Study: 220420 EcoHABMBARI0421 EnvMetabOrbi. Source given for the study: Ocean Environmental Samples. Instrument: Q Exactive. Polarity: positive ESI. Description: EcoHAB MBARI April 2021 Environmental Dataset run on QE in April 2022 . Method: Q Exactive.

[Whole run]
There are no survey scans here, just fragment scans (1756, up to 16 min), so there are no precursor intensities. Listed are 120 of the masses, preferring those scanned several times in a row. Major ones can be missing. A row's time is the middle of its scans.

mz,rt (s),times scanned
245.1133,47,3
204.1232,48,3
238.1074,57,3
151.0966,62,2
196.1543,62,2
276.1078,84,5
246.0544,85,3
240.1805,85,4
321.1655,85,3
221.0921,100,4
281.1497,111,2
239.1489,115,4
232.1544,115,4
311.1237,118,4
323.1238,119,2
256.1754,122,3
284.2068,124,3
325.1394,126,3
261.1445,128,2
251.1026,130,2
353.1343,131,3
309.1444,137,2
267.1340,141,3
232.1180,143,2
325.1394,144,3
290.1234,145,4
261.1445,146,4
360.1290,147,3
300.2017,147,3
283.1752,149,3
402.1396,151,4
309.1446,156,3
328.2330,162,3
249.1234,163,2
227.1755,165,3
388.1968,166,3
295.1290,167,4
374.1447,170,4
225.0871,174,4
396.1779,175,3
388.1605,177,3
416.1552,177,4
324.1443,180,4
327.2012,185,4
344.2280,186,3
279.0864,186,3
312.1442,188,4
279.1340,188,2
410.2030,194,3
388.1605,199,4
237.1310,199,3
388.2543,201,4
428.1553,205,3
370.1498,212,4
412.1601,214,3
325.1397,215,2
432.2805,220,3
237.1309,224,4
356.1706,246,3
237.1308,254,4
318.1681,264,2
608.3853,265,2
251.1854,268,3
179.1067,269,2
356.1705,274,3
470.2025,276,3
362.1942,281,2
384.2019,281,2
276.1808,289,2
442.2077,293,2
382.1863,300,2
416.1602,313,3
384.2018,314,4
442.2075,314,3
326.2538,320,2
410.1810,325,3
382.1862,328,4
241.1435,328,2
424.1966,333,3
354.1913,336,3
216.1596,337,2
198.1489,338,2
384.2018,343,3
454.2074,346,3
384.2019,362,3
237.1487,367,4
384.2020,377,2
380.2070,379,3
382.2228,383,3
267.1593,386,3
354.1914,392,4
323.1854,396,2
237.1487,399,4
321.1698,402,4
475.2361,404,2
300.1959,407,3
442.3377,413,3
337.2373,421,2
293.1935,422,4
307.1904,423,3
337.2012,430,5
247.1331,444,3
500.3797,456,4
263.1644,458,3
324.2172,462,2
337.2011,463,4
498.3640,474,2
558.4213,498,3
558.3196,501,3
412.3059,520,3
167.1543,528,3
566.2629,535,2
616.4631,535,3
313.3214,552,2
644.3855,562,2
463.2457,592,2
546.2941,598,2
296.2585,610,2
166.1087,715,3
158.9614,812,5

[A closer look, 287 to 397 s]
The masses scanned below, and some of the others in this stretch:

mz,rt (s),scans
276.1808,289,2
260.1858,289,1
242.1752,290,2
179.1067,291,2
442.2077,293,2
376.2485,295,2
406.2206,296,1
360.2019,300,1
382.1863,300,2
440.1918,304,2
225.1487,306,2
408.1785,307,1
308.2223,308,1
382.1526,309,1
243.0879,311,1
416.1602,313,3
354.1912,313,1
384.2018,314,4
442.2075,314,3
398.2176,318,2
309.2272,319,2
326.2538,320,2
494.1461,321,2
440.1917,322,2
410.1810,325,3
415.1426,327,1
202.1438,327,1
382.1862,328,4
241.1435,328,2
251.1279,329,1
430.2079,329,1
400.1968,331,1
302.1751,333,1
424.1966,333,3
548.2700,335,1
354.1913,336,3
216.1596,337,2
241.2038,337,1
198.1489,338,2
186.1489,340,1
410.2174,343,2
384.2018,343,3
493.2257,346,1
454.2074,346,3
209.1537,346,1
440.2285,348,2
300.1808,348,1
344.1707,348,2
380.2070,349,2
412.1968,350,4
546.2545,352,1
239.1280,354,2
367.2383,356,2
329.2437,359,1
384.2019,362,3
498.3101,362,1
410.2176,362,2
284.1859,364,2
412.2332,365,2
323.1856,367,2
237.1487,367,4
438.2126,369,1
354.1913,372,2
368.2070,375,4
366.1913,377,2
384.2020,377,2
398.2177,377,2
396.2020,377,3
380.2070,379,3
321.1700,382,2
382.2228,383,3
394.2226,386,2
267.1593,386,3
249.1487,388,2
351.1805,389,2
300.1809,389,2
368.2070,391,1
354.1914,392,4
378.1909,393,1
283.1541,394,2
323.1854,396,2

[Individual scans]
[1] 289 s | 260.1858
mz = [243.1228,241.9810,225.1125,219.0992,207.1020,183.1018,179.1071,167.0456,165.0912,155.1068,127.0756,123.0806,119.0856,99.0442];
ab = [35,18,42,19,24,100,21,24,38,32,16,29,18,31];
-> The ion is C13H26NO4+. (p = 0.98)

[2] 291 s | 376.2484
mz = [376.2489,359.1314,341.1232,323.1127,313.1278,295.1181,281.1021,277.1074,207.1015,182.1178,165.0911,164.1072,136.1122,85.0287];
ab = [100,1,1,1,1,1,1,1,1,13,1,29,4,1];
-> The ion is C22H34NO4+. (p = 0.99)

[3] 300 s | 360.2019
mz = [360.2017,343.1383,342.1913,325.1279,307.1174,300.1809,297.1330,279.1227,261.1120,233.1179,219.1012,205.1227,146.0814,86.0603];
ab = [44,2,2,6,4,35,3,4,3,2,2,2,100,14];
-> The ion is C17H30NO7+. (p = 0.95)

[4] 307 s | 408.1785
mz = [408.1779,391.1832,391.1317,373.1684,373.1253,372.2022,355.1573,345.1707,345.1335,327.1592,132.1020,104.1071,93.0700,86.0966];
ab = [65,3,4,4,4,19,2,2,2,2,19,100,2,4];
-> The ion is C22H27NNaO5+. Another ion of the same compound would help confirm this. (p = 0.91)

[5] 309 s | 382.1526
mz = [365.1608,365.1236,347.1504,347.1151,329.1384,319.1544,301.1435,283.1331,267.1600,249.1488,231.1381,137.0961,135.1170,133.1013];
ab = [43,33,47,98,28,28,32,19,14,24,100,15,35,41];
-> Losses from the precursor: H2O + NH3 to 347.1151. Small ions: 137.0961 C9H13O+, 135.1170 C10H15+, 133.1013 C10H13+.

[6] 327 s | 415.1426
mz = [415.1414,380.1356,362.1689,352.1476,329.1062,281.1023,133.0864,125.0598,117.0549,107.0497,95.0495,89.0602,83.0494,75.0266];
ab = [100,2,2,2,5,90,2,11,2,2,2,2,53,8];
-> Ranked ion formulas (unconfirmed): C19H27O8S+ 0.67. Top candidate: [M+H]+ of C19H26O8S. Small ions: 125.0598 C7H9O2+, 83.0494 C5H7O+.

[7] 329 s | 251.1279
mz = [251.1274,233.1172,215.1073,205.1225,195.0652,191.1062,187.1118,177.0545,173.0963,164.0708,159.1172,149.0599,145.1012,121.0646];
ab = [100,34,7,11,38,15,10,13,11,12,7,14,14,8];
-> Ion C14H19O4+, likely [M+H]+ of C14H18O4; structure open. (p = 0.92)

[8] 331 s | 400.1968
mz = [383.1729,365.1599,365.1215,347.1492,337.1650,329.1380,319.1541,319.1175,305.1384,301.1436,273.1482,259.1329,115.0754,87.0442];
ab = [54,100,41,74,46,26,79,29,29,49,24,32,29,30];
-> Ion C19H30NO8+, likely [M+NH4]+ of C19H26O8; structure open. (p = 0.95)

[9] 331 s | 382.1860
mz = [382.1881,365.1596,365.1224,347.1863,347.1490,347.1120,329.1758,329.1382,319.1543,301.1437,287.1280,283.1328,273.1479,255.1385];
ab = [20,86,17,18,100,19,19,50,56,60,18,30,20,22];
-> Ion C19H28NO7+, likely [M+NH4]+ of C19H24O7; structure open. (p = 0.97)

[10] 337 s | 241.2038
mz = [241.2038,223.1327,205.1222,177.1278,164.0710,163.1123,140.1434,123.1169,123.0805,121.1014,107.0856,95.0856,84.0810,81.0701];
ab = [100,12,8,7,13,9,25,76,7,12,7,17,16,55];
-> Small ions: 140.1434 C9H18N+, 84.0810 C5H10N+. Often a marker: 84.0810 (lysine or pipecolate immonium); isomers are possible.

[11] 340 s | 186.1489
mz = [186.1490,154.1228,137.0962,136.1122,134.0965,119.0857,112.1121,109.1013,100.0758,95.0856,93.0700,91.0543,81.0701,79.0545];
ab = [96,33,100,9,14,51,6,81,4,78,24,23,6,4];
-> The ion is C10H20NO2+. (p = 1.00)

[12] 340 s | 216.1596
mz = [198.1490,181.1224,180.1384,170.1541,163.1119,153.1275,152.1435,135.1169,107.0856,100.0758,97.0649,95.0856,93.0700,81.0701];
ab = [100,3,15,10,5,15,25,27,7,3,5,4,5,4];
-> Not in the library, but it fragments like a known compound (CCCC(C)CC(CN)CC(=O)O) offset by +27.9949 = +CO. So [M+H]+ of C11H21NO3. The link is tentative.

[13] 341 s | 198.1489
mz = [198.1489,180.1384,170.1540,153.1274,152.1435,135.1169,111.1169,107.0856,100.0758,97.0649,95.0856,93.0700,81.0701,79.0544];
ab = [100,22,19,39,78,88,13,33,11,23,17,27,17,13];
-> Elutes with scan 12, and together they fit one molecule, C11H21NO3, as [M+H]+ there and [M+H-H2O]+ here. The ion is then C11H20NO2+.

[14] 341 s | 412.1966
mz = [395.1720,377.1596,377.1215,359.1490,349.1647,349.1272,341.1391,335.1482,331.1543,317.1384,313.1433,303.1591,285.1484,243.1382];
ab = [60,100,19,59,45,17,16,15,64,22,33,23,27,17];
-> Ion C20H30NO8+, likely [M+NH4]+ of C20H26O8; structure open. (p = 0.97)

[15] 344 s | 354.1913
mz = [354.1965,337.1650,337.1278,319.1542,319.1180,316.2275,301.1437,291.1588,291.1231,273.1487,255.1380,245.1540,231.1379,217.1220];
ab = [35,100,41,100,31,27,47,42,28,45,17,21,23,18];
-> Ion C18H28NO6+, likely [M+NH4]+ of C18H24O6; structure open. (p = 0.97)

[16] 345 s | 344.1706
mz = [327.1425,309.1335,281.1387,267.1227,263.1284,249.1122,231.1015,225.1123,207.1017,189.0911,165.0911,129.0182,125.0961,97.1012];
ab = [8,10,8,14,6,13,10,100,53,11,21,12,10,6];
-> Ion C16H26NO7+, likely [M+NH4]+ of C16H22O7; structure open. (p = 1.00)

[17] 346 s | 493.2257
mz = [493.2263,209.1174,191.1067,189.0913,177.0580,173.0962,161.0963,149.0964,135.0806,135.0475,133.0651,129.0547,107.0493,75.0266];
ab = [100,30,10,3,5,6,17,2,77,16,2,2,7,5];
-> Ranked ion formulas (unconfirmed): C26H37O7S+ 0.83. Small ions: 135.0806 C9H11O+, 107.0493 C7H7O+.

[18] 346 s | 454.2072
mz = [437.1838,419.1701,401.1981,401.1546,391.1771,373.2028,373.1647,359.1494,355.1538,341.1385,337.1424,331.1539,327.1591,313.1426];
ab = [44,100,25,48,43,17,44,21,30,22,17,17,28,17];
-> Ion C22H32NO9+, likely [M+NH4]+ of C22H28O9; structure open. (p = 0.95)

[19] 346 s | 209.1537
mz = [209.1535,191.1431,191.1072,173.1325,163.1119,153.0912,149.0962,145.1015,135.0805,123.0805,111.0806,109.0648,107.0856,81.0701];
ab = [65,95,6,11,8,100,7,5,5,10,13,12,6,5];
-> The ion is C13H21O2+. (p = 1.00).
Ranked candidates for C13H20O2 [M+H]+:
CC(=O)C=CC12OC1(C)CCCC2(C)C 7%
hydroxy-beta-ionone, CC(=O)C=CC1=C(C)CC(O)CC1(C)C 3%
something else 90%

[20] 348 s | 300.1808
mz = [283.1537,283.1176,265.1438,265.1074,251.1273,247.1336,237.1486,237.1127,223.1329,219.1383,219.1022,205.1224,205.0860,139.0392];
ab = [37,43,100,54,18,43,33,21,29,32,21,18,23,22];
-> Ion C15H26NO5+, likely [M+NH4]+ of C15H22O5; structure open. (p = 1.00).
Ranked candidates for C15H22O5 [M+NH4]+:
artemisinin, CC1CCC2C(C)C(=O)OC3OC4(C)CCC1C32OO4 27%
CC1C(=O)OC2OC3(C)CCC4(O)C(C)CCC1C24O3 7%
CC1CCC2C(C)C(=O)OC2C(C)(C=O)C1CC(=O)O 7%
3,4-dimethyl-5-carboxypropyl-2-furanpentanoic acid, Cc1c(CCCCC(=O)O)oc(CCCC(=O)O)c1C 6%
3,4-dimethyl-5-carboxyethyl-2-furanhexanoic acid, Cc1c(CCCCCC(=O)O)oc(CCC(=O)O)c1C 5%
something else 48%

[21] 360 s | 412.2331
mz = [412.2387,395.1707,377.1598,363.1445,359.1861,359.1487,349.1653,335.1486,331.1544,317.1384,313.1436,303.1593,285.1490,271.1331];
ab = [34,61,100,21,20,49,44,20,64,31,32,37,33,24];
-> Ion C21H34NO7+, likely [M+NH4]+ of C21H30O7; structure open. (p = 0.71)

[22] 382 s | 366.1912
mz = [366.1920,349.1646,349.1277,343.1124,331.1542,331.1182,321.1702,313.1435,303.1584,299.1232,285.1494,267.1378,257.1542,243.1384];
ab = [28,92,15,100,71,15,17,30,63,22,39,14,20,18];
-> Ion C19H28NO6+, likely [M+NH4]+ of C19H24O6; structure open. (p = 0.94)

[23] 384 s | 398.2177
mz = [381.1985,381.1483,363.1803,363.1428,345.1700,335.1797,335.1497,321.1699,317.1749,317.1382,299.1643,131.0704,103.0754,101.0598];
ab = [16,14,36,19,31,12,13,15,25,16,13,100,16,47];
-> Ion C20H32NO7+, likely [M+NH4]+ of C20H28O7; structure open. (p = 0.96)

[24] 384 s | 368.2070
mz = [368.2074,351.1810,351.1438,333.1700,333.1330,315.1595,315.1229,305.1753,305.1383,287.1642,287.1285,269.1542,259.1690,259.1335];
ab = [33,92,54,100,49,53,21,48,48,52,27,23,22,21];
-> Ion C19H30NO6+, likely [M+NH4]+ of C19H26O6; structure open. (p = 0.96)

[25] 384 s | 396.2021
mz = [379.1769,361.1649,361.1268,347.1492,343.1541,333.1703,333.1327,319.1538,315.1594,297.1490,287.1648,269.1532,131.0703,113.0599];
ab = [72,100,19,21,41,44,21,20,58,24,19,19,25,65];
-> Ion C20H30NO7+, likely [M+NH4]+ of C20H26O7; structure open. (p = 0.95)

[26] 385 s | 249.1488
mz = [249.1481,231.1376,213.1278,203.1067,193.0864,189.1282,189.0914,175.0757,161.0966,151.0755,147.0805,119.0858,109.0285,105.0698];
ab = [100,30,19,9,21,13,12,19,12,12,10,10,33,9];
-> The ion is C15H21O3+. (p = 1.00)

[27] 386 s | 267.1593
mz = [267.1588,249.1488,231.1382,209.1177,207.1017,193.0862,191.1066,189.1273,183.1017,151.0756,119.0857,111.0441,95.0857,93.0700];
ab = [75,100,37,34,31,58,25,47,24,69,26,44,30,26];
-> The ion is C15H23O4+. (p = 1.00)

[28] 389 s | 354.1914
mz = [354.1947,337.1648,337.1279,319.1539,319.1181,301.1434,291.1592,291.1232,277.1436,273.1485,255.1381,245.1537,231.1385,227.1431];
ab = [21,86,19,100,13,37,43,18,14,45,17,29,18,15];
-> Ion C18H28NO6+, likely [M+NH4]+ of C18H24O6; structure open. (p = 0.98)

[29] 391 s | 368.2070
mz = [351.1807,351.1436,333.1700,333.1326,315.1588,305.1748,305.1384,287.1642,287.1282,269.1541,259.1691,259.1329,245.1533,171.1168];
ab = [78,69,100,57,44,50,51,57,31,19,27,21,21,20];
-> Ion C19H30NO6+, likely [M+NH4]+ of C19H26O6; structure open. (p = 0.97)

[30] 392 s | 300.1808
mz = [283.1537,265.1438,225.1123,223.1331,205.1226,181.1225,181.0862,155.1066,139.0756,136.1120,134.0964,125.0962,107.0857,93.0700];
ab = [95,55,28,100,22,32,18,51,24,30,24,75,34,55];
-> The ion is C15H26NO5+. (p = 1.00)

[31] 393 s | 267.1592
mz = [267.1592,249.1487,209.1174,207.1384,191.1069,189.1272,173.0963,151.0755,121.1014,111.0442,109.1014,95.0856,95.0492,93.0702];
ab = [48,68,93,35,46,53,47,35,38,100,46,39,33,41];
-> Ion C15H23O4+, likely [M+H]+ of C15H22O4; structure open. (p = 0.79)

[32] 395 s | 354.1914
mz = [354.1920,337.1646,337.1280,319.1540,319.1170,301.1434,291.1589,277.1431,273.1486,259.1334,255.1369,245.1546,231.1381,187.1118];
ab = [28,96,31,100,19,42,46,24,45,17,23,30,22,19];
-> Ion C18H28NO6+, likely [M+NH4]+ of C18H24O6; structure open. (p = 0.97)

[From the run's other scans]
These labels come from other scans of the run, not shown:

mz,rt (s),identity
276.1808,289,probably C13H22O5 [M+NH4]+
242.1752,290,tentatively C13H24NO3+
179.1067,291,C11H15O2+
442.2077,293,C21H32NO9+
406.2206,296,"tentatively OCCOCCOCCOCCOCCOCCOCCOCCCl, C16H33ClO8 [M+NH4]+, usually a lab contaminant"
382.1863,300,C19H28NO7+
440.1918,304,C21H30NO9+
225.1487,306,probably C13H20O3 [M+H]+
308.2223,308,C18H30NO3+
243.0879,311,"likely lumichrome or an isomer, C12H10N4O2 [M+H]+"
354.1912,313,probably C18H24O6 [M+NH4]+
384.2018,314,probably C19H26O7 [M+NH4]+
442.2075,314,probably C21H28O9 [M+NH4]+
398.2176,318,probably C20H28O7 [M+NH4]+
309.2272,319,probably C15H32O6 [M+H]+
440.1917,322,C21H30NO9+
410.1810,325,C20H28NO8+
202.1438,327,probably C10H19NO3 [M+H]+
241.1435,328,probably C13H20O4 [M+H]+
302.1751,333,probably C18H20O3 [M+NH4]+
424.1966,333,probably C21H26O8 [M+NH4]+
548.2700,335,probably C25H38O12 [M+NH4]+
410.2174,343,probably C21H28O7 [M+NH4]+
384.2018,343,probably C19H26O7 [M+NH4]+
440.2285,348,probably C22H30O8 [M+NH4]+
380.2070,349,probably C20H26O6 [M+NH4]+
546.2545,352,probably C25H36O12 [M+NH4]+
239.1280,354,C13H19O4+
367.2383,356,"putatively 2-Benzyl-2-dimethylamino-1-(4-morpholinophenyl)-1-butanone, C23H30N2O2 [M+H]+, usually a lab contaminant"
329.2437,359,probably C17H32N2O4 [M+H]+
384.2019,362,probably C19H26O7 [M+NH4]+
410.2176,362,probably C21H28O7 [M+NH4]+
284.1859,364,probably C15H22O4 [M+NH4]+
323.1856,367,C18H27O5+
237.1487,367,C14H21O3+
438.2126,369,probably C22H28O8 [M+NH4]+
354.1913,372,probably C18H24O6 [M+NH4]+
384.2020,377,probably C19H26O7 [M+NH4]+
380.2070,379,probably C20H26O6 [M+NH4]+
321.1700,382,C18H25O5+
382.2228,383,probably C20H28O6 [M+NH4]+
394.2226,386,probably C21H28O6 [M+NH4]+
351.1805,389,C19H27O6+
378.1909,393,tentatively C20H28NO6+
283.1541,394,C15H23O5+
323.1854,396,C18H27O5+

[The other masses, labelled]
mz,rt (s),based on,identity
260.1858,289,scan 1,C13H26NO4+
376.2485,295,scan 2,C22H34NO4+
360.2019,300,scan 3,C17H30NO7+
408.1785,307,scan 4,probably C22H27NNaO5+
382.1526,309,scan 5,not assigned
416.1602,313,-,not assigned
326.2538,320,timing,probably [M+NH4]+ of the molecule that gives 309.2272 (C15H32O6)
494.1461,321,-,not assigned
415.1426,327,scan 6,not assigned
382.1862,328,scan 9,probably C19H24O7 [M+NH4]+
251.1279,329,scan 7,probably C14H18O4 [M+H]+
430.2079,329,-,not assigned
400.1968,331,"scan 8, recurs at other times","probably C19H26O8 [M+NH4]+ (perhaps background, or a peak's tail)"
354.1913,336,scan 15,probably C18H24O6 [M+NH4]+
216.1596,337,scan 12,probably C11H21NO3 [M+H]+
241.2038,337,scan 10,not assigned
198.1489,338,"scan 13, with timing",probably [M+H-H2O]+ of the molecule that gives 216.1596 (C11H21NO3)
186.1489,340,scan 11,C10H20NO2+
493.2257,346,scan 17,not assigned
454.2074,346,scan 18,probably C22H28O9 [M+NH4]+
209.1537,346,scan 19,C13H21O2+
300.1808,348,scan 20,probably C15H22O5 [M+NH4]+
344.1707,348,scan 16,probably C16H22O7 [M+NH4]+
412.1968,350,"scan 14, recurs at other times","probably C20H26O8 [M+NH4]+ (perhaps background, or a peak's tail)"
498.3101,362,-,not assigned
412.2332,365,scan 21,probably C21H30O7 [M+NH4]+
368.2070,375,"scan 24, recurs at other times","probably C19H26O6 [M+NH4]+ (perhaps background, or a peak's tail)"
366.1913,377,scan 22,probably C19H24O6 [M+NH4]+
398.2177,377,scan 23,probably C20H28O7 [M+NH4]+
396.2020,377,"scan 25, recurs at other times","probably C20H26O7 [M+NH4]+ (perhaps background, or a peak's tail)"
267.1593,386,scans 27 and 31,probably C15H22O4 [M+H]+
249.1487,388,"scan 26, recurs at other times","C15H21O3+ (perhaps background, or a peak's tail)"
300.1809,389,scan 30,C15H26NO5+
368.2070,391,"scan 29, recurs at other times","probably C19H26O6 [M+NH4]+ (perhaps background, or a peak's tail)"
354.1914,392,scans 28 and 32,probably C18H24O6 [M+NH4]+

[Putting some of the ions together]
- At 319 s, 2 masses probably come from one molecule, C15H32O6: 309.2272 [M+H]+ and 326.2538 [M+NH4]+.
- At 337 s, 2 masses probably come from one molecule, C11H21NO3: 216.1596 [M+H]+ and 198.1489 [M+H-H2O]+.